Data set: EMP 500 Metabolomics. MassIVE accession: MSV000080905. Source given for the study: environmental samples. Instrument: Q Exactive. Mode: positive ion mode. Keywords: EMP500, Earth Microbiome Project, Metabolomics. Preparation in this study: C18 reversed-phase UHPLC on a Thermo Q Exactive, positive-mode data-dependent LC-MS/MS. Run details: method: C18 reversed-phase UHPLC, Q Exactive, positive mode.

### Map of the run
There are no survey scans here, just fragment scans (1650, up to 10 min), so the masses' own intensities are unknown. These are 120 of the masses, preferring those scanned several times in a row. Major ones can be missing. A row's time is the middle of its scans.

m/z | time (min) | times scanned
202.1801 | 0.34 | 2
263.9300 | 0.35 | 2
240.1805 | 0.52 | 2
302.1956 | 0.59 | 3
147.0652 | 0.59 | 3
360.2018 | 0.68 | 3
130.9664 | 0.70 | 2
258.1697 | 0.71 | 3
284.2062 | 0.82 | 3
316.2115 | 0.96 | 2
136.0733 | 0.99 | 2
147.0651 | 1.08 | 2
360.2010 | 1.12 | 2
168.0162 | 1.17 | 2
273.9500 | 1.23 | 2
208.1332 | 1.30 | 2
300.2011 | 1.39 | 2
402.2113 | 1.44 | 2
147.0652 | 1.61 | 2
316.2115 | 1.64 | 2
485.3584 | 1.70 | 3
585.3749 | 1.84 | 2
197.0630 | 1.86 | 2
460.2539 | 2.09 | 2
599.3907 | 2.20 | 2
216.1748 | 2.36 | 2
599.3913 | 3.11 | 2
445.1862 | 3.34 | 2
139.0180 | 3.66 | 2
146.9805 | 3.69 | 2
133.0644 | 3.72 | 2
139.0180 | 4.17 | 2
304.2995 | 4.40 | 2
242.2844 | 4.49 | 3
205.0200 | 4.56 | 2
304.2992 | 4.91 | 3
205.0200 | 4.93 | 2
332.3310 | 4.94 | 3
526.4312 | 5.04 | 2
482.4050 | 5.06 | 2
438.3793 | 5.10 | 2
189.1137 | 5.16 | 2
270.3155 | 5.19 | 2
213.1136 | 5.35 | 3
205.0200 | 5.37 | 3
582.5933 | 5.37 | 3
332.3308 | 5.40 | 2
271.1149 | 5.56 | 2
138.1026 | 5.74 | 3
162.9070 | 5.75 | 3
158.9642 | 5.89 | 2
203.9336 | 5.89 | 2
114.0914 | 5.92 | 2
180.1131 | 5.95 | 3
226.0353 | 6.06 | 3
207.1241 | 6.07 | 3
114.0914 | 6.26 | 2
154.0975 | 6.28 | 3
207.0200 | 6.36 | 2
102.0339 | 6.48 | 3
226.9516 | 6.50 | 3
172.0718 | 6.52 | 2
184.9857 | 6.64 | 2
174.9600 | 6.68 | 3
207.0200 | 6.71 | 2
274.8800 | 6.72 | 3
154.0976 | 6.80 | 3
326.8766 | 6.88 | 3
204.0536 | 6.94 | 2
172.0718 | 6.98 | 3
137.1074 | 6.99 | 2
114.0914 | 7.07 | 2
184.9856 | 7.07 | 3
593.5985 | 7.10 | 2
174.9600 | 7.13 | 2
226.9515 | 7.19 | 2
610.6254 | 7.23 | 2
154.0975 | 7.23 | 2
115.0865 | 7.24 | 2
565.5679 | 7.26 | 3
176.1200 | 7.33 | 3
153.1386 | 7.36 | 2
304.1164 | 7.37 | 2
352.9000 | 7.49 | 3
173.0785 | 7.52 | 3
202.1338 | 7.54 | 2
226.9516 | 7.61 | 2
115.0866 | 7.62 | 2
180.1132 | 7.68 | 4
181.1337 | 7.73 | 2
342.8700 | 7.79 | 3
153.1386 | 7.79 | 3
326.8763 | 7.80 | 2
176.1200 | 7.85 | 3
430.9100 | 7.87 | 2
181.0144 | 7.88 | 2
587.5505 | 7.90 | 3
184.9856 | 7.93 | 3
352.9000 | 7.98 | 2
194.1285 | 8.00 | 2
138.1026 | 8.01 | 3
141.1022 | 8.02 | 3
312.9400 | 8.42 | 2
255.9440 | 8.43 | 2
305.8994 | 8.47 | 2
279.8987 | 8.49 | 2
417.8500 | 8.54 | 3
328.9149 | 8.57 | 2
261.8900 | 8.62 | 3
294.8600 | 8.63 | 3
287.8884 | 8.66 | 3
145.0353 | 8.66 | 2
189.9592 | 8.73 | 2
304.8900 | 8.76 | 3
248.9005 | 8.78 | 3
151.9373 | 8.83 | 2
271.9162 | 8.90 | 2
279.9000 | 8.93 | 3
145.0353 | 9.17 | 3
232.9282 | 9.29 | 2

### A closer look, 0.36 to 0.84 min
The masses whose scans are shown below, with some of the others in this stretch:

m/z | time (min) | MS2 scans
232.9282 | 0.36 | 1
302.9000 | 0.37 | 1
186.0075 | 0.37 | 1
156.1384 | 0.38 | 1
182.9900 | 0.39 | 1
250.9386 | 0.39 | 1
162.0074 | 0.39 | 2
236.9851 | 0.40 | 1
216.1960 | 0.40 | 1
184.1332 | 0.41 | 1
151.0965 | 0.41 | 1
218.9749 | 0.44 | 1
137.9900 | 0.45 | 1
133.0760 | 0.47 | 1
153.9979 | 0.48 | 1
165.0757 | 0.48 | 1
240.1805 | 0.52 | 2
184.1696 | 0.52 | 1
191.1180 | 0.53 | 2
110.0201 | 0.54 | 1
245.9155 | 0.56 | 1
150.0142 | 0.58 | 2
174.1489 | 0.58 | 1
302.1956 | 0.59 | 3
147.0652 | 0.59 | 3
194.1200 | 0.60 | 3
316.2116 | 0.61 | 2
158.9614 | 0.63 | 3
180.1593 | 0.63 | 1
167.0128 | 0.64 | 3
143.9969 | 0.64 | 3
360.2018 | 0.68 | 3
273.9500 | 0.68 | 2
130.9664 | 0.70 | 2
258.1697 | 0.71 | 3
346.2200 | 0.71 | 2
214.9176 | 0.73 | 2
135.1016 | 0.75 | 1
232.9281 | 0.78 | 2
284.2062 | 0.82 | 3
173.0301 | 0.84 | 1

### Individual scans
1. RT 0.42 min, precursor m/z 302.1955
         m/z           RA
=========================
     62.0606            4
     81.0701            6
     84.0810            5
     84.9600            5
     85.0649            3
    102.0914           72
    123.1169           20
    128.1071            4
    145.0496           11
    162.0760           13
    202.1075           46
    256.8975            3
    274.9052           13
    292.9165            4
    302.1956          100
[M+H]+ of C15H27NO5; a weak lead is CC1(C)CC(OC(=O)CCC(=O)O)CC(C)(C)N1CCO or something close to it. Estimated probability 0.50.
Annotated peaks:
  302.1956: C15H28NO5+ (precursor)
  202.1075: C9H16NO4+
  162.0760: C6H12NO4+
  145.0496: C6H9O4+
  128.1071: C7H14NO+
  123.1169: C9H15+
  102.0914: C5H12NO+
  85.0649: C5H9O+
  84.0810: C5H10N+
  81.0701: C6H9+
  62.0606: C2H8NO+

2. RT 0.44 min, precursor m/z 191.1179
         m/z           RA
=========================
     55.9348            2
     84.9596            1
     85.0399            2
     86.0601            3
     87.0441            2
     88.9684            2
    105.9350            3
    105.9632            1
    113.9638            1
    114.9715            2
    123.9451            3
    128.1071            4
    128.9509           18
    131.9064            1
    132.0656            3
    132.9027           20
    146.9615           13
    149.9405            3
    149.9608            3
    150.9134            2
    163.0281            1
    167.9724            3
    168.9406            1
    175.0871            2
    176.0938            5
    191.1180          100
Low-mass fragments fit 86.0601 C4H8NO+, 85.0399 C3H5N2O+.

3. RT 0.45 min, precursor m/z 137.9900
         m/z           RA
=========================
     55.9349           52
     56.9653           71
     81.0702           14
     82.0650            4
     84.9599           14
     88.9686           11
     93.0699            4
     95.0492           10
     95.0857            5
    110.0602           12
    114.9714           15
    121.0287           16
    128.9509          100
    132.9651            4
Likely inorganic or metal-containing ion. Estimated probability 0.80.

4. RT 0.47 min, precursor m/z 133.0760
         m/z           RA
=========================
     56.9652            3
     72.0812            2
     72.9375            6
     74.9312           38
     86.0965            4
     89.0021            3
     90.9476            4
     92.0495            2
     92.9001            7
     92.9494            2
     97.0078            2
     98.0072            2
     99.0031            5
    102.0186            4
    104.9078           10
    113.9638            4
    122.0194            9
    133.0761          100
Best ion formula, uncertain: C8H9N2+. This ion alone may not settle the call.

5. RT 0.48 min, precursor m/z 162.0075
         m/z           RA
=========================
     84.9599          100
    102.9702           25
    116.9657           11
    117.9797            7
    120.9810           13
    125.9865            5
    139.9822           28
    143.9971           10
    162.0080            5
Likely inorganic or metal-containing ion. Estimated probability 0.80.

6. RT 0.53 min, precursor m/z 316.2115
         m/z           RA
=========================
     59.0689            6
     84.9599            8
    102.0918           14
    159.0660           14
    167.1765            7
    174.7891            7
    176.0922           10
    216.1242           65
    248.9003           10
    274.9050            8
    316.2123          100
Tentatively COC(=O)CCC(=O)OCCN1C(C)(C)CC(O)CC1(C)C (C16H29NO5, [M+H]+). Estimated probability 0.60.
Annotated peaks:
  316.2123: C16H30NO5+ (precursor)
  216.1242: C10H18NO4+
  176.0922: C7H14NO4+
  159.0660: C7H11O4+
  102.0918: C5H12NO+
Chance of each structure for C16H29NO5 [M+H]+:
  COC(=O)CCC(=O)OCCN1C(C)(C)CC(O)CC1(C)C 60%
  C=C(CC(=O)OC)OOCCN1C(C)(C)CC(O)CC1(C)C 6%
  COC(=O)CCC(=O)OCCN1C(C)(C)CCC(O)C1(C)C 3%
  other 31%

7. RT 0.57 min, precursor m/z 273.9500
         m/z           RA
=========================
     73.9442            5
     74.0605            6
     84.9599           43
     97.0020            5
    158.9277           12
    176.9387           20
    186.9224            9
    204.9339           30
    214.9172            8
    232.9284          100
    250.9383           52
Likely inorganic or metal-containing ion. Estimated probability 0.80.

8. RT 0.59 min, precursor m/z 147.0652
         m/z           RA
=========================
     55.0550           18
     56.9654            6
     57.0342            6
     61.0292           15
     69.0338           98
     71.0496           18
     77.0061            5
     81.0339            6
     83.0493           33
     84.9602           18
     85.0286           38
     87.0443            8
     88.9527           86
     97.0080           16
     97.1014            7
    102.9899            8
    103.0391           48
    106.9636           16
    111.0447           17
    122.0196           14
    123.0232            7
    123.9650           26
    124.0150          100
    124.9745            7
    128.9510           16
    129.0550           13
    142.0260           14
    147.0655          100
The ion is C6H11O4+.

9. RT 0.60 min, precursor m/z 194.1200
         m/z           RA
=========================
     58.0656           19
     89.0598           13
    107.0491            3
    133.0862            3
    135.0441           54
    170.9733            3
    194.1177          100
Ion C11H16NO2+, likely [M+H]+ of C11H15NO2; structure open. Estimated probability 0.84.
Annotated peaks:
  194.1177: C11H16NO2+ (precursor)
  135.0441: C8H7O2+
  107.0491: C7H7O+
  58.0656: C3H8N+
Chance of each structure for C11H15NO2 [M+H]+:
  Butyl 4-aminobenzoate, CCCCOC(=O)c1ccc(N)cc1 20%
  pentyl pyridine-4-carboxylate, CCCCCOC(=O)c1ccncc1 4%
  other 76%

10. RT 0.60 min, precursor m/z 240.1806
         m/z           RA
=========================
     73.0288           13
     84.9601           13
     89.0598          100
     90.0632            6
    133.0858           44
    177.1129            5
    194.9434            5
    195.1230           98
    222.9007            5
Tentatively 3,6,9,12-Tetraoxatetradecan-1-ol, CCOCCOCCOCCOCCO (C10H22O5, [M+NH4]+). Estimated probability 0.53. Class: Organooxygen compounds.
Annotated peaks:
  195.1230: C8H19O5+
  177.1129: C8H17O4+
  89.0598: C4H9O2+
  73.0288: C3H5O2+
Chance of each structure for C10H22O5 [M+NH4]+:
  3,6,9,12-Tetraoxatetradecan-1-ol, CCOCCOCCOCCOCCO 53%
  other 47%

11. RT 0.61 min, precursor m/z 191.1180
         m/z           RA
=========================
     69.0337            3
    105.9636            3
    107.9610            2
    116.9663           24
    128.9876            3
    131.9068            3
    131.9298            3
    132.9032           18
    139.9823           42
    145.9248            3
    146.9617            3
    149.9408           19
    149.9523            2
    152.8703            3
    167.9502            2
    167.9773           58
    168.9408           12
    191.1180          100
Best ion formula, uncertain: C11H15N2O+. This ion alone may not settle the call. Much of the strong signal is not assigned to this ion.

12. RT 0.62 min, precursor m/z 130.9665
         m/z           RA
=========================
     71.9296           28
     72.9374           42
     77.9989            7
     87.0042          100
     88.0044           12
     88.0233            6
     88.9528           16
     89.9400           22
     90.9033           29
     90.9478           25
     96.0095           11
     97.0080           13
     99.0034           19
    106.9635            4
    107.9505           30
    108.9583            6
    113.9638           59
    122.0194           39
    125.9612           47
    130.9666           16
Probably not a sample metabolite as such: iron adduct ion, FeC2H5NO2+. Estimated probability 0.97.

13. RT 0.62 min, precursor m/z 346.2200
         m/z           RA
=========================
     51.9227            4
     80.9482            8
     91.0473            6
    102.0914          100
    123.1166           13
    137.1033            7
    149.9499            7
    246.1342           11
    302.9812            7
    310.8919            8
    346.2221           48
Tentative formulas, best first: C21H32NOS+, score 0.11. Low-mass fragments fit 123.1166 C9H15+.

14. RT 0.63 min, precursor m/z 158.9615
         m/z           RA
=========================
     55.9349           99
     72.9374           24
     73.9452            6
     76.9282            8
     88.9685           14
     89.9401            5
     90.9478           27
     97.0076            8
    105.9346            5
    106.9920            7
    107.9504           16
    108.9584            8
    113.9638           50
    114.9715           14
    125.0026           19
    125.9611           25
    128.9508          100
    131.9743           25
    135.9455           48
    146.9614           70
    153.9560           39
Likely salt cluster ion. Estimated probability 0.80.

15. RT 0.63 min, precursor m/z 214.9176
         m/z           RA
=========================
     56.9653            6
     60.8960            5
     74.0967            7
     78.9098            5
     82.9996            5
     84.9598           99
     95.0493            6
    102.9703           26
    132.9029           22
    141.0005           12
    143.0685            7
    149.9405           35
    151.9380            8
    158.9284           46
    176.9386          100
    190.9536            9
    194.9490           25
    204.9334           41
Likely inorganic or metal-containing ion. Estimated probability 0.80.

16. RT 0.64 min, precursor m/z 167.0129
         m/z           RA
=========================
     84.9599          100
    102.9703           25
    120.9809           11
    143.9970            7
Likely inorganic or metal-containing ion. Estimated probability 0.80.

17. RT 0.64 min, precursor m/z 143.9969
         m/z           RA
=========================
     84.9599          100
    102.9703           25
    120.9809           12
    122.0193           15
Likely inorganic or metal-containing ion. Estimated probability 0.80.

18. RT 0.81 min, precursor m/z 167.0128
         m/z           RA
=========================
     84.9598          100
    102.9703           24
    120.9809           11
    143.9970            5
Likely inorganic or metal-containing ion. Estimated probability 0.80.

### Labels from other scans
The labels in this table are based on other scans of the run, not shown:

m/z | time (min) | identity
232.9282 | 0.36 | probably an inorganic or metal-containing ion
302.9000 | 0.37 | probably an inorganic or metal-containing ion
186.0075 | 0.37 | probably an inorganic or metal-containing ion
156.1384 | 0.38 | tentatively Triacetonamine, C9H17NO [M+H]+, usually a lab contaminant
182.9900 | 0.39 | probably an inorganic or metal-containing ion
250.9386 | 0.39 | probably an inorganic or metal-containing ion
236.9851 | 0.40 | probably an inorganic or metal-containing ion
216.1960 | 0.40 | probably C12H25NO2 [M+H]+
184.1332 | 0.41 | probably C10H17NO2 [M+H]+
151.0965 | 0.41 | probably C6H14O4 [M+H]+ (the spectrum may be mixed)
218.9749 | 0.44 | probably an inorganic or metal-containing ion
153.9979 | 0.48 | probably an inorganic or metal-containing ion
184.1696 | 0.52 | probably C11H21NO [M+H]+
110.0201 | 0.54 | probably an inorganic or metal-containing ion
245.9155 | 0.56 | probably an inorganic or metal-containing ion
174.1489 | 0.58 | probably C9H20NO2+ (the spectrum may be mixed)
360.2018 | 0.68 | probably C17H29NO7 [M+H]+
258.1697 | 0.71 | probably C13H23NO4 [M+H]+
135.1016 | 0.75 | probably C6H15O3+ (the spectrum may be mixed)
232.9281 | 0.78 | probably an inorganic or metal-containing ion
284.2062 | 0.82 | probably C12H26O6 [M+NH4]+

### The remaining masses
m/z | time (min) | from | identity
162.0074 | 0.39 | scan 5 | probably an inorganic or metal-containing ion
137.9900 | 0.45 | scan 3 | probably an inorganic or metal-containing ion
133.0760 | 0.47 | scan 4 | tentatively C8H9N2+
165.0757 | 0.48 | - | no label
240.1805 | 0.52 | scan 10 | tentatively 3,6,9,12-Tetraoxatetradecan-1-ol, C10H22O5 [M+NH4]+, usually a lab contaminant
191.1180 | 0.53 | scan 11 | tentatively C11H15N2O+ (the spectrum may be mixed)
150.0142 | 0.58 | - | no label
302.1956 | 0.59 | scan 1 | tentatively CC1(C)CC(OC(=O)CCC(=O)O)CC(C)(C)N1CCO or an isomer, C15H27NO5 [M+H]+, usually a lab contaminant
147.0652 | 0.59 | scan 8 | probably C6H11O4+
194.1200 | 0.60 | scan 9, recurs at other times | probably C11H15NO2 [M+H]+ (perhaps background, or a peak's tail)
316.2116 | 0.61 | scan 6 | tentatively COC(=O)CCC(=O)OCCN1C(C)(C)CC(O)CC1(C)C, C16H29NO5 [M+H]+, usually a lab contaminant
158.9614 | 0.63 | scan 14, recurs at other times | probably a salt cluster ion (perhaps background, or a peak's tail)
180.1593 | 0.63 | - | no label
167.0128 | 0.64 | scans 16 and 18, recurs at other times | probably an inorganic or metal-containing ion (perhaps background, or a peak's tail)
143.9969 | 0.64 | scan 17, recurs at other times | probably an inorganic or metal-containing ion (perhaps background, or a peak's tail)
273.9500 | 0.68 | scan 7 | probably an inorganic or metal-containing ion
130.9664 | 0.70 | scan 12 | probably an iron adduct ion
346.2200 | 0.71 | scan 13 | no label
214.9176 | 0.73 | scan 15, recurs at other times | probably an inorganic or metal-containing ion (perhaps background, or a peak's tail)
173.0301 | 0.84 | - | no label